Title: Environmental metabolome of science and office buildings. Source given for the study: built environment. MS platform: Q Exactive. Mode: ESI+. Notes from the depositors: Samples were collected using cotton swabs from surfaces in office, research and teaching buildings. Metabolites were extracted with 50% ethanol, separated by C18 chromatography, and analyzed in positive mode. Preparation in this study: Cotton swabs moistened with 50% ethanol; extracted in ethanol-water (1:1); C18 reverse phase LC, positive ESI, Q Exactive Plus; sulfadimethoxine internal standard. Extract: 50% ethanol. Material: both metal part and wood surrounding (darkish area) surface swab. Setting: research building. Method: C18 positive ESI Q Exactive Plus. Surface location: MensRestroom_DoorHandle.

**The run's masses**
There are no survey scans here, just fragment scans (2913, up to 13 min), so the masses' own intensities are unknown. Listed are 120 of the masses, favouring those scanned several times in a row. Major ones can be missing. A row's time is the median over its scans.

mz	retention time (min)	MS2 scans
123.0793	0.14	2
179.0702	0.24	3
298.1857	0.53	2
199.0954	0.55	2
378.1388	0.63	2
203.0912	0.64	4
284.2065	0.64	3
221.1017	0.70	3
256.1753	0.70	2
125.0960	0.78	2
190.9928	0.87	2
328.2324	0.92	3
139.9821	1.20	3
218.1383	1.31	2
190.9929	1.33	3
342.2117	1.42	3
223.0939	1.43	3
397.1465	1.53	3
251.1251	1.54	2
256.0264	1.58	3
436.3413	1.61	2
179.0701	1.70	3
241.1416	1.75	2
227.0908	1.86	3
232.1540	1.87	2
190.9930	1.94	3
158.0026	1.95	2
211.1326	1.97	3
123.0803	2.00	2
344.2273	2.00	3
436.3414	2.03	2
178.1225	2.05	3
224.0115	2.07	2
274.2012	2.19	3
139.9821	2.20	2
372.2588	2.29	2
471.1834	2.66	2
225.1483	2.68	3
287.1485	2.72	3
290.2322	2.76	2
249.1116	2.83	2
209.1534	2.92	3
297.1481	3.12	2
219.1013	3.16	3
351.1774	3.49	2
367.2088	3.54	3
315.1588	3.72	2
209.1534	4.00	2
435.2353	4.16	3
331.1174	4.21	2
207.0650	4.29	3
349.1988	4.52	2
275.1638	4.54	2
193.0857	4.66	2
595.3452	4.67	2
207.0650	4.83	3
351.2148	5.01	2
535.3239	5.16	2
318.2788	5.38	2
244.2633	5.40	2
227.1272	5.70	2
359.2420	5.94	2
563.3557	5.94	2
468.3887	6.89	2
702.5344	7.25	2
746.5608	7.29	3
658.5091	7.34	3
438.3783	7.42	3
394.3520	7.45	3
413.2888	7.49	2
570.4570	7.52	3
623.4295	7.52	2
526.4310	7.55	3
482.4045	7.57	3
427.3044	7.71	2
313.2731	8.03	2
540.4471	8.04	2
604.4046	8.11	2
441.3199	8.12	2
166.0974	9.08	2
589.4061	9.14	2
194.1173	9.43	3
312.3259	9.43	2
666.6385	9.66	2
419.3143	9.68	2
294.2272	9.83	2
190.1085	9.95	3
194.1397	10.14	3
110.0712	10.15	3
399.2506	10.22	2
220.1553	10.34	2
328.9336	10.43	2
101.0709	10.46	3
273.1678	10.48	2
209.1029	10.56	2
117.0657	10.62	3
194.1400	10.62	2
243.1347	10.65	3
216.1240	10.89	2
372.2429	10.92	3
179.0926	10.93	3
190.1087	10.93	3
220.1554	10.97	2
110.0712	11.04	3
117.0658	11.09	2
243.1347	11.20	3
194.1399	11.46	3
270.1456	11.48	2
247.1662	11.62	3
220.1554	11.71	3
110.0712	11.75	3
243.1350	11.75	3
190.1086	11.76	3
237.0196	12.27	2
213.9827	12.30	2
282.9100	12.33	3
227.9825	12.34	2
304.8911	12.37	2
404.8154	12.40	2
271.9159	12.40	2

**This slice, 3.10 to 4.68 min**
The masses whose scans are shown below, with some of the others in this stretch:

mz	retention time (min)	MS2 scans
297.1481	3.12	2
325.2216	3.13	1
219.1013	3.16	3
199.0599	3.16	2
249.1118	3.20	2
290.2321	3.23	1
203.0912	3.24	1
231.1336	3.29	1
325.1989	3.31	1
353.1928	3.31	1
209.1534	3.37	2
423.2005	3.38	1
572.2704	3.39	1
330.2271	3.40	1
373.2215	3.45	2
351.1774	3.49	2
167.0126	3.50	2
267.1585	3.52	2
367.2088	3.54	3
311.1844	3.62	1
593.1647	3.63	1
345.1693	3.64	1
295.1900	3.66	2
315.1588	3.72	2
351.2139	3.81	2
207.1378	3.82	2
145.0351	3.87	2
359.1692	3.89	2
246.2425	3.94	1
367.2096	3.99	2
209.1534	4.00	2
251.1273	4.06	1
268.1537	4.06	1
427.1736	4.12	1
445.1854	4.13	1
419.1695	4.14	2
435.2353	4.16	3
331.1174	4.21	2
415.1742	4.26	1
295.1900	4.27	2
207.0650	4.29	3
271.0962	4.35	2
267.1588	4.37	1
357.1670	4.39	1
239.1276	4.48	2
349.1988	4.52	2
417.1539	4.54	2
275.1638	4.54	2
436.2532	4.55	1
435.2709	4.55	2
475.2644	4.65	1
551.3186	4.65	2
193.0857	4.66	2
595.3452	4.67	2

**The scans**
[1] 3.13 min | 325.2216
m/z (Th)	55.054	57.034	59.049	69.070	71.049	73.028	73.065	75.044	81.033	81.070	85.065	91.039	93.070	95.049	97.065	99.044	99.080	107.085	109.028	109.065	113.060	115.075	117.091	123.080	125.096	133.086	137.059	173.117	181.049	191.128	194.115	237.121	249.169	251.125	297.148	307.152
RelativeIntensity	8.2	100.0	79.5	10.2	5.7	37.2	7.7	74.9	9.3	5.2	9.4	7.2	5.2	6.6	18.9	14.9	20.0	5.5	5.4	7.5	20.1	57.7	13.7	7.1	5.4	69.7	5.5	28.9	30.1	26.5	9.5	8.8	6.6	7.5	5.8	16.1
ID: Ion C15H33O7+, likely [M+H]+ of C15H32O7; structure open. Estimated probability 0.93.
Peak assignments:
  55.054 C4H7+
  57.034 C3H5O+
  59.049 C3H7O+
  69.070 C5H9+
  71.049 C4H7O+
  73.028 C3H5O2+
  73.065 C4H9O+
  75.044 C3H7O2+
  81.033 C5H5O+
  81.070 C6H9+
  85.065 C5H9O+
  91.039 C3H7O3+
  93.070 C7H9+
  95.049 C6H7O+
  97.065 C6H9O+
  99.044 C5H7O2+
  99.080 C6H11O+
  107.085 C8H11+
  109.028 C6H5O2+
  109.065 C7H9O+
  113.060 C6H9O2+
  115.075 C6H11O2+
  117.091 C6H13O2+
  123.080 C8H11O+
  125.096 C8H13O+
  133.086 C6H13O3+ (loss of C9H20O4)
  137.059 C8H9O2+
  173.117 C9H17O3+
  191.128 C9H19O4+ (loss of C6H14O3)
  249.169 C12H25O5+ (loss of C3H8O2)
Chance of each structure for C15H32O7 [M+H]+:
  CC(O)COCC(COCC(C)OCC(C)O)OCC(C)O: 12%
  CC(O)COC(C)COCC(O)COC(C)COC(C)CO: 5%
  something else: 83%

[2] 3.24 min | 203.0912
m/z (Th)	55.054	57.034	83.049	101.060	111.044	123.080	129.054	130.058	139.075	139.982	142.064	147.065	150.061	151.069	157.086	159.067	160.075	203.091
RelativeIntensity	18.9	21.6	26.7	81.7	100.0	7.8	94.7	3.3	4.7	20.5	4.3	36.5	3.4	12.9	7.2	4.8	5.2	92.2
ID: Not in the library, but it fragments like adipic acid (O=C(O)CCCCC(=O)O) offset by +56.0262 = +C3H4O. Formula C9H14O5, [M+H]+. The formula is firmer than the structure.
Peak assignments:
  55.054 C4H7+ (loss of C5H8O5)
  57.034 C3H5O+ (loss of C6H10O4)
  83.049 C5H7O+ (loss of C4H8O4)
  101.060 C5H9O2+ (loss of C4H6O3)
  111.044 C6H7O2+ (loss of C3H8O3)
  129.054 C6H9O3+ (loss of C3H6O2)
  139.075 C8H11O2+ (loss of CH2O2 + H2O)
  147.065 C6H11O4+ (loss of C3H4O)
  157.086 C8H13O3+ (loss of CH2O2)
  203.091 C9H15O5+ (precursor)

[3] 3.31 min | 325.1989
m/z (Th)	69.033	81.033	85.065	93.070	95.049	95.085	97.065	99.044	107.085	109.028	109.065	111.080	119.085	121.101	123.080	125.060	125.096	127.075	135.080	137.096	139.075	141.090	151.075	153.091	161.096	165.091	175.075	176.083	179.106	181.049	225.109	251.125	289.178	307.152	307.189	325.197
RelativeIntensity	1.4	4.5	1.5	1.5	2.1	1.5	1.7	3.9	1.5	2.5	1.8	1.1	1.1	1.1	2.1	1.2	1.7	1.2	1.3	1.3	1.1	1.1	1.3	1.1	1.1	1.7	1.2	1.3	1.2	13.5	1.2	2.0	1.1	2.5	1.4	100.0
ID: Mass differences fit H2O to 307.189. Fragments with one fitting formula: 151.075 C9H11O2+, 141.090 C8H13O2+, 137.096 C9H13O+, 135.080 C9H11O+, 127.075 C7H11O2+, 125.096 C8H13O+, 125.060 C7H9O2+, 123.080 C8H11O+, 121.101 C9H13+, 119.085 C9H11+, 111.080 C7H11O+, 109.065 C7H9O+, 109.028 C6H5O2+, 107.085 C8H11+, 99.044 C5H7O2+, 97.065 C6H9O+, 95.085 C7H11+, 95.049 C6H7O+, 93.070 C7H9+, 85.065 C5H9O+, 81.033 C5H5O+, 69.033 C4H5O+. Formula: undetermined. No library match.

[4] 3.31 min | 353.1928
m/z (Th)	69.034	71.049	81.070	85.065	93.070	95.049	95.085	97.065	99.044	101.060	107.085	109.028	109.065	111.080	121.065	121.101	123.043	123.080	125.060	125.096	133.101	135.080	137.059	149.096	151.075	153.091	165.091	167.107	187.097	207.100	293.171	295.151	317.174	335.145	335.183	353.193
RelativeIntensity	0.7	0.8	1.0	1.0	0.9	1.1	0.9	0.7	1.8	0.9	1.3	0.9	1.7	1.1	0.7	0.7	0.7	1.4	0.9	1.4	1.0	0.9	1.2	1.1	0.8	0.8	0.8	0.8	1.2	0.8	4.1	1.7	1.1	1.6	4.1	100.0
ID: Ion C17H30NaO6+, likely [M+Na]+ of C17H30O6; structure open. Estimated probability 0.77.
Peak assignments:
  69.034 C4H5O+
  71.049 C4H7O+
  81.070 C6H9+
  85.065 C5H9O+
  93.070 C7H9+
  95.049 C6H7O+
  95.085 C7H11+
  97.065 C6H9O+
  99.044 C5H7O2+
  101.060 C5H9O2+
  107.085 C8H11+
  109.028 C6H5O2+
  109.065 C7H9O+
  111.080 C7H11O+
  121.065 C8H9O+
  121.101 C9H13+
  123.043 C7H7O2+
  123.080 C8H11O+
  125.060 C7H9O2+
  125.096 C8H13O+
  133.101 C10H13+
  135.080 C9H11O+
  137.059 C8H9O2+
  149.096 C10H13O+
  151.075 C9H11O2+
  153.091 C9H13O2+
  165.091 C10H13O2+
  167.107 C10H15O2+ (loss of C7H15NaO4)
  187.097 C9H15O4+ (loss of C8H15NaO2)
  293.171 C15H26NaO4+ (loss of C2H4O2)
  295.151 C14H24NaO5+ (loss of C3H6O)
  335.183 C17H28NaO5+ (loss of H2O)
  353.193 C17H30NaO6+ (precursor)

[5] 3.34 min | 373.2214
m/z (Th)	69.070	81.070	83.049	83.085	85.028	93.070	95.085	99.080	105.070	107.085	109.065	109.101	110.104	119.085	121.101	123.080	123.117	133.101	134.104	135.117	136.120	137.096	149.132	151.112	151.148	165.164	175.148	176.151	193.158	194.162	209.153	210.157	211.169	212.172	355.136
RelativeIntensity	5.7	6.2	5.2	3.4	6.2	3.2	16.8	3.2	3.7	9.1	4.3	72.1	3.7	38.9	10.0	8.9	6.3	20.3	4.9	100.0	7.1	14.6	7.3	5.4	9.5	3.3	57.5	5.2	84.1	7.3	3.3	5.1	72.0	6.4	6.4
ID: Ion C19H33O7+, likely [M+H]+ of C19H32O7; structure open. Estimated probability 0.98. Likely class: Fatty Acyls.
Peak assignments:
  69.070 C5H9+
  81.070 C6H9+
  83.049 C5H7O+
  85.028 C4H5O2+
  95.085 C7H11+
  107.085 C8H11+
  109.065 C7H9O+
  109.101 C8H13+
  119.085 C9H11+
  121.101 C9H13+
  123.080 C8H11O+
  123.117 C9H15+
  133.101 C10H13+
  135.117 C10H15+
  137.096 C9H13O+
  149.132 C11H17+
  151.112 C10H15O+
  151.148 C11H19+
  175.148 C13H19+ (loss of C6H14O7)
  193.158 C13H21O+ (loss of C6H12O6)
  211.169 C13H23O2+ (loss of C6H10O5)
Chance of each structure for C19H32O7 [M+H]+:
  CC1=CC(=O)CC(C)(C)C1CCC(C)OC1OC(CO)C(O)C(O)C1O: 12%
  something else: 88%

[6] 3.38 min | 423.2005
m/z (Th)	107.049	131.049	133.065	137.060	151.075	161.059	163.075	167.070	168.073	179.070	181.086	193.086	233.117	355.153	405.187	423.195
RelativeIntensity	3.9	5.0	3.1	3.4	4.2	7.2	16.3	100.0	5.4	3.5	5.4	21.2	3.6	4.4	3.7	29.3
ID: [M+H]+ of C22H30O8; best candidate, uncertain: 5,5'-Dimethoxysecoisolariciresinol, COc1cc(CC(CO)C(CO)Cc2cc(OC)c(O)c(OC)c2)cc(OC)c1O. Estimated probability 0.56.
Peak assignments:
  131.049 C9H7O+
  151.075 C9H11O2+
  161.059 C10H9O2+
  163.075 C10H11O2+
  167.070 C9H11O3+
  181.086 C10H13O3+
  193.086 C11H13O3+
  355.153 C21H23O5+
Chance of each structure for C22H30O8 [M+H]+:
  5,5'-Dimethoxysecoisolariciresinol, COc1cc(CC(CO)C(CO)Cc2cc(OC)c(O)c(OC)c2)cc(OC)c1O: 56%
  COc1cc(CC(O)C(O)CC(O)CCc2cc(OC)c(O)c(OC)c2)ccc1O: 4%
  something else: 40%

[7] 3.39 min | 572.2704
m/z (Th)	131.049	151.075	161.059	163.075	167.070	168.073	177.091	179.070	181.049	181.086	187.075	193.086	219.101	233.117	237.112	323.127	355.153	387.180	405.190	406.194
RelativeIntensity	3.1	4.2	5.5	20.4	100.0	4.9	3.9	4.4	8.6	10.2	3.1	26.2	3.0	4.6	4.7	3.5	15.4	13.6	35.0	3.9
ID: [M+NH4]+ of C27H38O12; a weak lead is Ssioriside, COc1cc(CC(CO)C(COC2OCC(O)C(O)C2O)Cc2cc(OC)c(O)c(OC)c2)cc(OC)c1O or something close to it. Estimated probability 0.69.
Peak assignments:
  151.075 C9H11O2+
  161.059 C10H9O2+
  163.075 C10H11O2+
  167.070 C9H11O3+
  179.070 C10H11O3+
  181.049 C9H9O4+
  181.086 C10H13O3+
  193.086 C11H13O3+
  233.117 C14H17O3+
  237.112 C13H17O4+
  405.190 C22H29O7+ (loss of C5H13NO5)

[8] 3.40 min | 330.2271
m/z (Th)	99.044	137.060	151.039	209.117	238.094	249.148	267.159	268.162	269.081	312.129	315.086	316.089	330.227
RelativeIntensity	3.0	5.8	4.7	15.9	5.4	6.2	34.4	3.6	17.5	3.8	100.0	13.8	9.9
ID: Ion formula probably C17H32NO5+. This scan alone may not settle the call. Some main peaks are unassigned, so the spectrum may be mixed.

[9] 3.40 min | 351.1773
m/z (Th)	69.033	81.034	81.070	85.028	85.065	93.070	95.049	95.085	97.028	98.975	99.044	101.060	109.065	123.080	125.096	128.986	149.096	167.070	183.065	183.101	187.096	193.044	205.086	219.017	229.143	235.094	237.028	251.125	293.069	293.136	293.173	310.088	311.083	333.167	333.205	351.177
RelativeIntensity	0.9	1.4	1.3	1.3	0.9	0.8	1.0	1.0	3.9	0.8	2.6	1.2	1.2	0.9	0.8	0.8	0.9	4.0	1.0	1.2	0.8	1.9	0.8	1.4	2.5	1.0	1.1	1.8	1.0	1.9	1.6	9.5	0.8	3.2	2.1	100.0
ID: Ion C17H28NaO6+, likely [M+Na]+ of C17H28O6; structure open. Estimated probability 0.93.
Peak assignments:
  69.033 C4H5O+
  81.034 C5H5O+
  81.070 C6H9+
  85.028 C4H5O2+
  85.065 C5H9O+
  93.070 C7H9+
  95.049 C6H7O+
  95.085 C7H11+
  97.028 C5H5O2+
  99.044 C5H7O2+
  101.060 C5H9O2+
  109.065 C7H9O+
  123.080 C8H11O+
  125.096 C8H13O+
  149.096 C10H13O+
  167.070 C9H11O3+ (loss of C8H17NaO3)
  183.065 C9H11O4+ (loss of C8H17NaO2)
  183.101 C10H15O3+ (loss of C7H13NaO3)
  187.096 C9H15O4+ (loss of C8H13NaO2)
  229.143 C12H21O4+ (loss of C5H7NaO2)
  235.094 C11H16NaO4+ (loss of C6H12O2)
  251.125 C12H20NaO4+ (loss of C5H8O2)
  293.136 C14H22NaO5+ (loss of C3H6O)
  293.173 C17H25O4+
  333.167 C17H26NaO5+ (loss of H2O)
  351.177 C17H28NaO6+ (precursor)

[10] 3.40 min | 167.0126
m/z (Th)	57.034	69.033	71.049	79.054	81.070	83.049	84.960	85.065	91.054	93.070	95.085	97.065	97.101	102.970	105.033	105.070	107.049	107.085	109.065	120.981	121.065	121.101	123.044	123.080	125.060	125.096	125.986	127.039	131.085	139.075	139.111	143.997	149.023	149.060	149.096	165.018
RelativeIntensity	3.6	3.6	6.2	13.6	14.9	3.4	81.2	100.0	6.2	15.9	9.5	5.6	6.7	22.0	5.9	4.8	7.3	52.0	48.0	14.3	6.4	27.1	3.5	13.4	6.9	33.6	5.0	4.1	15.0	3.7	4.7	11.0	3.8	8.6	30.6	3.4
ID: Likely inorganic or metal-containing ion. This scan alone may not settle the call. Estimated probability 0.78.

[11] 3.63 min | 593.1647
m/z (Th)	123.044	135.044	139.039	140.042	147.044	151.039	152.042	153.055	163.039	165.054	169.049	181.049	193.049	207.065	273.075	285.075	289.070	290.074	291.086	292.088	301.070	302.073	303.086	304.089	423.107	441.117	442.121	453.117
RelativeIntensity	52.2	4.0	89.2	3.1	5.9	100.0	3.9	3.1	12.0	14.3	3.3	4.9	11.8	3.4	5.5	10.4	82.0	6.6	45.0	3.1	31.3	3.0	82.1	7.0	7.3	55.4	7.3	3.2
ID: Ion C31H29O12+, likely [M+H]+ of C31H28O12; structure open. Estimated probability 0.98.
Peak assignments:
  123.044 C7H7O2+
  135.044 C8H7O2+
  139.039 C7H7O3+
  147.044 C9H7O2+
  151.039 C8H7O3+
  163.039 C9H7O3+
  165.054 C9H9O3+
  181.049 C9H9O4+
  193.049 C10H9O4+
  273.075 C15H13O5+
  285.075 C16H13O5+
  289.070 C15H13O6+
  291.086 C15H15O6+
  301.070 C16H13O6+
  303.086 C16H15O6+
  423.107 C23H19O8+ (loss of C8H10O4)
  441.117 C23H21O9+ (loss of C8H8O3)
Chance of each structure for C31H28O12 [M+H]+:
  8,8'-Methylenebiscatechin, Oc1ccc(C2Oc3c(Cc4c(O)cc(O)c5c4OC(c4ccc(O)c(O)c4)C(O)C5)c(O)cc(O)c3CC2O)cc1O: 10%
  Oc1ccc(C2Oc3cc(O)c(Cc4c(O)cc(O)c5c4OC(c4ccc(O)c(O)c4)C(O)C5)c(O)c3CC2O)cc1O: 9%
  Oc1ccc(C2Oc3cc(O)c(Cc4c(O)cc5c(c4O)CC(O)C(c4ccc(O)c(O)c4)O5)c(O)c3CC2O)cc1O: 8%
  something else: 73%

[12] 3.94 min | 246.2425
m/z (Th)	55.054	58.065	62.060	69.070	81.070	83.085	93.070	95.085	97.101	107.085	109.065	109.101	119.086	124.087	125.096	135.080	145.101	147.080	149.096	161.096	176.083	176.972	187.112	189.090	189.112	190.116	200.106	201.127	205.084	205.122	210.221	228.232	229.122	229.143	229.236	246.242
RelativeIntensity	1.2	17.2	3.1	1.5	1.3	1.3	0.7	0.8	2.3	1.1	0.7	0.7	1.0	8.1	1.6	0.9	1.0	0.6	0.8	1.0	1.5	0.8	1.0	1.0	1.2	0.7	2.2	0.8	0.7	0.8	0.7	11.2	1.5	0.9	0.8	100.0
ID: Ion C14H32NO2+, likely [M+H]+ of C14H31NO2; structure open. Estimated probability 0.84.
Peak assignments:
  55.054 C4H7+
  58.065 C3H8N+ (loss of C11H24O2)
  62.060 C2H8NO+ (loss of C12H24O)
  69.070 C5H9+
  81.070 C6H9+
  83.085 C6H11+
  95.085 C7H11+
  97.101 C7H13+
  107.085 C8H11+
  109.101 C8H13+
  125.096 C8H13O+
  210.221 C14H28N+ (loss of 2 H2O)
  228.232 C14H30NO+ (loss of H2O)
  246.242 C14H32NO2+ (precursor)

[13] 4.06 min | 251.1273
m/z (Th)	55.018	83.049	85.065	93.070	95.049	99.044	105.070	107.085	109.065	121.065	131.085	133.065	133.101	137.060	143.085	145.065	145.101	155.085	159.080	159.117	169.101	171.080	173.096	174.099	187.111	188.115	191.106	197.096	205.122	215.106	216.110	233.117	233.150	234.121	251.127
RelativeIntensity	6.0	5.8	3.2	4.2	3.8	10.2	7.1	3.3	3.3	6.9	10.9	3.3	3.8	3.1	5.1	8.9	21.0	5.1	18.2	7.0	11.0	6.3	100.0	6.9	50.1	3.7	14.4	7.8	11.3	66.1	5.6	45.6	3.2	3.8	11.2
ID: The ion is C14H19O4+. Estimated probability 1.00.
Peak assignments:
  55.018 C3H3O+ (loss of C11H16O3)
  83.049 C5H7O+ (loss of C9H12O3)
  93.070 C7H9+ (loss of C7H10O4)
  99.044 C5H7O2+ (loss of C9H12O2)
  105.070 C8H9+ (loss of C6H10O4)
  121.065 C8H9O+ (loss of C6H10O3)
  131.085 C10H11+ (loss of C4H8O4)
  143.085 C11H11+ (loss of C3H8O4)
  145.065 C10H9O+ (loss of C4H10O3)
  145.101 C11H13+ (loss of C3H6O4)
  155.085 C12H11+
  159.080 C11H11O+ (loss of C3H8O3)
  159.117 C12H15+ (loss of C2H4O4)
  169.101 C13H13+
  171.080 C12H11O+
  173.096 C12H13O+ (loss of C2H6O3)
  187.111 C13H15O+ (loss of CH2O2 + H2O)
  191.106 C12H15O2+ (loss of C2H4O2)
  197.096 C14H13O+ (loss of 3 H2O)
  205.122 C13H17O2+ (loss of CH2O2)
  215.106 C14H15O2+ (loss of 2 H2O)
  233.117 C14H17O3+ (loss of H2O)
  251.127 C14H19O4+ (precursor)

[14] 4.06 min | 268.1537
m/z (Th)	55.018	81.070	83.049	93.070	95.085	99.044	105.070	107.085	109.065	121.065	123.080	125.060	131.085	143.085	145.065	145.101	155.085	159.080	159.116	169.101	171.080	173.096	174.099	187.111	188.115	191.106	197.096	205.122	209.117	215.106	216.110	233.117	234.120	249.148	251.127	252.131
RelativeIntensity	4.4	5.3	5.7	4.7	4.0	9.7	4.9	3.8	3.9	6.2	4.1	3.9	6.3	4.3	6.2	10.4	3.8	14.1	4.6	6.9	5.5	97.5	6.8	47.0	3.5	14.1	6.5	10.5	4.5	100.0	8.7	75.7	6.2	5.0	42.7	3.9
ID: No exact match. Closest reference: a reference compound, C=C1C(=O)OC2C1CCC(C)C1(CCC(=O)O1)C2(C)O ([M+NH4]+ 298.1649), shifted by -30.0106 (-CH2O). So [M+NH4]+ of C14H18O4. Treat the relationship as a lead only.
Peak assignments:
  93.070 C7H9+ (loss of C7H13NO4)
  95.085 C7H11+ (loss of C7H11NO4)
  99.044 C5H7O2+ (loss of C9H15NO2)
  105.070 C8H9+ (loss of C6H13NO4)
  125.060 C7H9O2+ (loss of C7H13NO2)
  131.085 C10H11+ (loss of C4H11NO4)
  143.085 C11H11+
  145.065 C10H9O+
  145.101 C11H13+ (loss of C3H9NO4)
  155.085 C12H11+
  159.080 C11H11O+
  159.116 C12H15+ (loss of C2H7NO4)
  169.101 C13H13+
  171.080 C12H11O+
  173.096 C12H13O+
  187.111 C13H15O+
  191.106 C12H15O2+ (loss of C2H7NO2)
  197.096 C14H13O+
  205.122 C13H17O2+ (loss of CH5NO2)
  209.117 C12H17O3+ (loss of C2H5NO)
  215.106 C14H15O2+ (loss of 2 H2O + NH3)
  233.117 C14H17O3+ (loss of H2O + NH3)
  251.127 C14H19O4+ (loss of NH3)

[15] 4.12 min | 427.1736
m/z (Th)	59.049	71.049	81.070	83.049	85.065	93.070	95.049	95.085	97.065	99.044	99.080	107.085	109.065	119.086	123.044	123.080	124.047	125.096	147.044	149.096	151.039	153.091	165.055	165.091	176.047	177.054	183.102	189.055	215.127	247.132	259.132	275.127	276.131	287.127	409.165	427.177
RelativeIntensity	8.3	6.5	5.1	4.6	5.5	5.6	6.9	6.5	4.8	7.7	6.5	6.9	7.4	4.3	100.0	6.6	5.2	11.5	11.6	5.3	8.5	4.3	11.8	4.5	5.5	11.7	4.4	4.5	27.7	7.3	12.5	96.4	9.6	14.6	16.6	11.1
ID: Ion C24H27O7+, likely [M+H]+ of C24H26O7; structure open. Estimated probability 0.85.
Peak assignments:
  59.049 C3H7O+
  71.049 C4H7O+
  81.070 C6H9+
  83.049 C5H7O+
  85.065 C5H9O+
  93.070 C7H9+
  95.049 C6H7O+
  95.085 C7H11+
  97.065 C6H9O+
  99.044 C5H7O2+
  99.080 C6H11O+
  107.085 C8H11+
  109.065 C7H9O+
  119.086 C9H11+
  123.044 C7H7O2+
  123.080 C8H11O+
  125.096 C8H13O+
  147.044 C9H7O2+
  149.096 C10H13O+
  151.039 C8H7O3+
  153.091 C9H13O2+
  165.055 C9H9O3+
  165.091 C10H13O2+
  177.054 C10H9O3+
  183.102 C10H15O3+
  189.055 C11H9O3+
  215.127 C11H19O4+
  247.132 C15H19O3+ (loss of C9H8O4)
  259.132 C16H19O3+ (loss of C8H8O4)
  275.127 C16H19O4+ (loss of C8H8O3)
  287.127 C17H19O4+ (loss of C7H8O3)
  409.165 C24H25O6+ (loss of H2O)
  427.177 C24H27O7+ (precursor)

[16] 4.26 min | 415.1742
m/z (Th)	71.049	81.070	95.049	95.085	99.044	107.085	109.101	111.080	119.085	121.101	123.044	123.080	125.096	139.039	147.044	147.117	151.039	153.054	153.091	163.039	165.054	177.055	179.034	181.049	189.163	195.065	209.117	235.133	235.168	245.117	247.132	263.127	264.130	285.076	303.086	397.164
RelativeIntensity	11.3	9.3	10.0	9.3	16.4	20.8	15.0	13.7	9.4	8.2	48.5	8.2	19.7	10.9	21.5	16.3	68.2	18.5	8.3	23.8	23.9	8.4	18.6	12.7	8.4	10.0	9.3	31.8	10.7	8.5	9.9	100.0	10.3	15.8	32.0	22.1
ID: The ion is C23H27O7+. Estimated probability 0.99.
Peak assignments:
  71.049 C4H7O+
  81.070 C6H9+
  95.049 C6H7O+
  95.085 C7H11+
  99.044 C5H7O2+
  107.085 C8H11+
  109.101 C8H13+
  111.080 C7H11O+
  119.085 C9H11+
  121.101 C9H13+
  123.044 C7H7O2+
  123.080 C8H11O+
  125.096 C8H13O+
  139.039 C7H7O3+
  147.044 C9H7O2+
  147.117 C11H15+
  151.039 C8H7O3+
  153.054 C8H9O3+
  153.091 C9H13O2+
  163.039 C9H7O3+
  165.054 C9H9O3+
  177.055 C10H9O3+
  179.034 C9H7O4+
  181.049 C9H9O4+
  189.163 C14H21+
  195.065 C10H11O4+
  209.117 C12H17O3+
  235.133 C14H19O3+ (loss of C9H8O4)
  235.168 C15H23O2+ (loss of C8H4O5)
  245.117 C15H17O3+ (loss of C8H10O4)
  247.132 C15H19O3+ (loss of C8H8O4)
  263.127 C15H19O4+ (loss of C8H8O3)
  285.076 C16H13O5+ (loss of C7H14O2)
  303.086 C16H15O6+ (loss of C7H12O)
  397.164 C23H25O6+ (loss of H2O)

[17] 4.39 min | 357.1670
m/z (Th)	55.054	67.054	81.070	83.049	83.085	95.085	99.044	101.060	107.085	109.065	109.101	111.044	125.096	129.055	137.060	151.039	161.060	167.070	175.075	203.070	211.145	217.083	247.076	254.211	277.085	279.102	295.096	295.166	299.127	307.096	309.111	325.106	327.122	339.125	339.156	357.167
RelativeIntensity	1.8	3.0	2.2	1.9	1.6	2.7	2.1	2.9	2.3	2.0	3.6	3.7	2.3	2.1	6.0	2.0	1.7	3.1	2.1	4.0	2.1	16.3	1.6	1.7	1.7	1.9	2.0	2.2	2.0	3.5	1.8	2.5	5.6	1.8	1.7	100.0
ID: Ion C19H26NaO5+, likely [M+Na]+ of C19H26O5; structure open. Estimated probability 0.90.
Peak assignments:
  55.054 C4H7+
  67.054 C5H7+
  81.070 C6H9+
  83.049 C5H7O+
  83.085 C6H11+
  95.085 C7H11+
  99.044 C5H7O2+
  101.060 C5H9O2+
  107.085 C8H11+
  109.065 C7H9O+
  109.101 C8H13+
  111.044 C6H7O2+
  125.096 C8H13O+
  129.055 C6H9O3+
  137.060 C8H9O2+
  151.039 C8H7O3+
  161.060 C10H9O2+ (loss of C9H17NaO3)
  167.070 C9H11O3+ (loss of C10H15NaO2)
  175.075 C11H11O2+ (loss of C8H15NaO3)
  203.070 C12H11O3+ (loss of C7H15NaO2)
  217.083 C11H14NaO3+ (loss of C8H12O2)
  295.166 C18H24NaO2+ (loss of CH2O3)
  339.156 C19H24NaO4+ (loss of H2O)
  357.167 C19H26NaO5+ (precursor)

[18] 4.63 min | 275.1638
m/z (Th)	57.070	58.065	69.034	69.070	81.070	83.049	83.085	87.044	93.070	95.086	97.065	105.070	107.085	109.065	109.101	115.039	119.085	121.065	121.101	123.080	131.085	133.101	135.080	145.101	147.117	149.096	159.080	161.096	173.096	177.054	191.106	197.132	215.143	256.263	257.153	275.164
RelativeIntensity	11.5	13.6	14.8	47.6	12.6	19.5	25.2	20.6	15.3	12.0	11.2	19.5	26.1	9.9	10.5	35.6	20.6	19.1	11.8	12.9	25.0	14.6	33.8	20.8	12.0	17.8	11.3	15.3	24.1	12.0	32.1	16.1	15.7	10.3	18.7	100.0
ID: The ion is C17H23O3+. Estimated probability 0.98.
Peak assignments:
  57.070 C4H9+
  69.034 C4H5O+
  69.070 C5H9+
  81.070 C6H9+ (loss of C11H14O3)
  83.049 C5H7O+ (loss of C12H16O2)
  83.085 C6H11+ (loss of C11H12O3)
  87.044 C4H7O2+ (loss of C13H16O)
  93.070 C7H9+ (loss of C10H14O3)
  95.086 C7H11+ (loss of C10H12O3)
  97.065 C6H9O+ (loss of C11H14O2)
  105.070 C8H9+ (loss of C9H14O3)
  107.085 C8H11+ (loss of C9H12O3)
  109.065 C7H9O+ (loss of C10H14O2)
  109.101 C8H13+ (loss of C9H10O3)
  115.039 C5H7O3+ (loss of C12H16)
  119.085 C9H11+ (loss of C8H12O3)
  121.065 C8H9O+ (loss of C9H14O2)
  121.101 C9H13+ (loss of C8H10O3)
  123.080 C8H11O+ (loss of C9H12O2)
  131.085 C10H11+ (loss of C7H12O3)
  133.101 C10H13+ (loss of C7H10O3)
  135.080 C9H11O+ (loss of C8H12O2)
  145.101 C11H13+ (loss of C6H10O3)
  147.117 C11H15+ (loss of C6H8O3)
  149.096 C10H13O+ (loss of C7H10O2)
  159.080 C11H11O+ (loss of C6H12O2)
  161.096 C11H13O+ (loss of C6H10O2)
  173.096 C12H13O+ (loss of C5H10O2)
  177.054 C10H9O3+ (loss of C7H14)
  191.106 C12H15O2+ (loss of C5H8O)
  197.132 C15H17+ (loss of C2H6O3)
  215.143 C15H19O+ (loss of C2H4O2)
  257.153 C17H21O2+ (loss of H2O)
  275.164 C17H23O3+ (precursor)

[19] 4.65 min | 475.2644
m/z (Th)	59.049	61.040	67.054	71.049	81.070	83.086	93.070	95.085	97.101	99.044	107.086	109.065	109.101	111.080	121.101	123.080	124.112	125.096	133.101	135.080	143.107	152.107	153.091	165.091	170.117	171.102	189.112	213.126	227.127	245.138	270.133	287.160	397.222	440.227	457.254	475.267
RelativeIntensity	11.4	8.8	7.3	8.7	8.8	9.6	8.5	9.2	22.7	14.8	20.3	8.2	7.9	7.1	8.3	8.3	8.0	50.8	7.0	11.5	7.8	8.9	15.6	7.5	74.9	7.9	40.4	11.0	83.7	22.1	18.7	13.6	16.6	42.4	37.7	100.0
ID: Ion formula probably C22H39N2O9+. Estimated probability 0.59.
Peak assignments:
  59.049 C3H7O+
  67.054 C5H7+
  71.049 C4H7O+
  81.070 C6H9+
  83.086 C6H11+
  93.070 C7H9+
  95.085 C7H11+
  97.101 C7H13+
  99.044 C5H7O2+
  107.086 C8H11+
  109.065 C7H9O+
  109.101 C8H13+
  111.080 C7H11O+
  121.101 C9H13+
  123.080 C8H11O+
  124.112 C8H14N+
  125.096 C8H13O+
  133.101 C10H13+
  135.080 C9H11O+
  143.107 C8H15O2+
  152.107 C9H14NO+
  153.091 C9H13O2+
  165.091 C10H13O2+
  170.117 C9H16NO2+
  171.102 C9H15O3+
  189.112 C9H17O4+
  227.127 C12H19O4+
  245.138 C12H21O5+
  270.133 C13H20NO5+
  287.160 C13H23N2O5+ (loss of C9H16O4)
  397.222 C21H33O7+ (loss of CH6N2O2)
  440.227 C22H34NO8+ (loss of H2O + NH3)
  457.254 C22H37N2O8+ (loss of H2O)
  475.267 C22H39N2O9+ (precursor)

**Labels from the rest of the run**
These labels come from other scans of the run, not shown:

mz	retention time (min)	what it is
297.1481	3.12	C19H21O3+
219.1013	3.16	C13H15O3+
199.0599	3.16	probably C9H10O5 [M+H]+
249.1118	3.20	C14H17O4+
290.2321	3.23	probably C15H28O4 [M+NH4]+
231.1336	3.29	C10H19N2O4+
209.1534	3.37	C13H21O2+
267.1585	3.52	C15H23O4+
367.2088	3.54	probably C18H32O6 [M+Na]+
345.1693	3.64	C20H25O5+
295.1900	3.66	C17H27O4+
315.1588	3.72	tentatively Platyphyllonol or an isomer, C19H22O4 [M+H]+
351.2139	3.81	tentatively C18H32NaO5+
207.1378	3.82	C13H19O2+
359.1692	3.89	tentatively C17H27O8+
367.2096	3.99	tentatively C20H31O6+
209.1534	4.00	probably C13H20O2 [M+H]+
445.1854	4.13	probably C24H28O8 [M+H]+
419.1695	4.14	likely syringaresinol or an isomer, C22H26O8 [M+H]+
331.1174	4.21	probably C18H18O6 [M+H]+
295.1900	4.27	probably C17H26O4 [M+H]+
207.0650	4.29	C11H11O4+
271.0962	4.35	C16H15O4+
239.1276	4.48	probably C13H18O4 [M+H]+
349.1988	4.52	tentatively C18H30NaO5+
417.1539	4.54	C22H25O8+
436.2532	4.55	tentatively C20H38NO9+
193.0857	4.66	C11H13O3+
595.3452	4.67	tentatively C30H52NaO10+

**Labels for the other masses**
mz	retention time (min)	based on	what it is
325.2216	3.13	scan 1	probably C15H32O7 [M+H]+
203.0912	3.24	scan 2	probably C9H14O5 [M+H]+
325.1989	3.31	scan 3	no label
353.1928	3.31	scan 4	probably C17H30O6 [M+Na]+
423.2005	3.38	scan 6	tentatively 5,5'-Dimethoxysecoisolariciresinol, C22H30O8 [M+H]+
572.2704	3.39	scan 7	tentatively Ssioriside or an isomer, C27H38O12 [M+NH4]+
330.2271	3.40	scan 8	tentatively C17H32NO5+ (the spectrum may be mixed)
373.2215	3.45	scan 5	probably C19H32O7 [M+H]+
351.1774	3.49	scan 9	probably C17H28O6 [M+Na]+
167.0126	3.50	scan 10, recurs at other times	probably an inorganic or metal-containing ion (perhaps background, or a peak's tail)
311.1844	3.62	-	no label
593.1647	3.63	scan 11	probably C31H28O12 [M+H]+
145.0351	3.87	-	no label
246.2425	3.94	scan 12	probably C14H31NO2 [M+H]+
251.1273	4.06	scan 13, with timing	probably [M+H]+ of the molecule that gives 268.1537 (C14H18O4)
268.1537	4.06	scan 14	probably C14H18O4 [M+NH4]+
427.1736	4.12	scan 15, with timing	probably [M+H-H2O]+ of the molecule that gives 445.1854 (C24H28O8)
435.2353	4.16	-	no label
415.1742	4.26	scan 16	C23H27O7+
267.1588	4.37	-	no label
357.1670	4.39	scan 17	probably C19H26O5 [M+Na]+
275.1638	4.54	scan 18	C17H23O3+
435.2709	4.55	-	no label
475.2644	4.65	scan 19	tentatively C22H39N2O9+
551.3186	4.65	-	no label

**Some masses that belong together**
- At 4.06 min, 2 masses probably come from one molecule, C14H18O4: 268.1537 [M+NH4]+ and 251.1273 [M+H]+.
- At 4.13 min, 2 masses probably come from one molecule, C24H28O8: 445.1854 [M+H]+ and 427.1736 [M+H-H2O]+.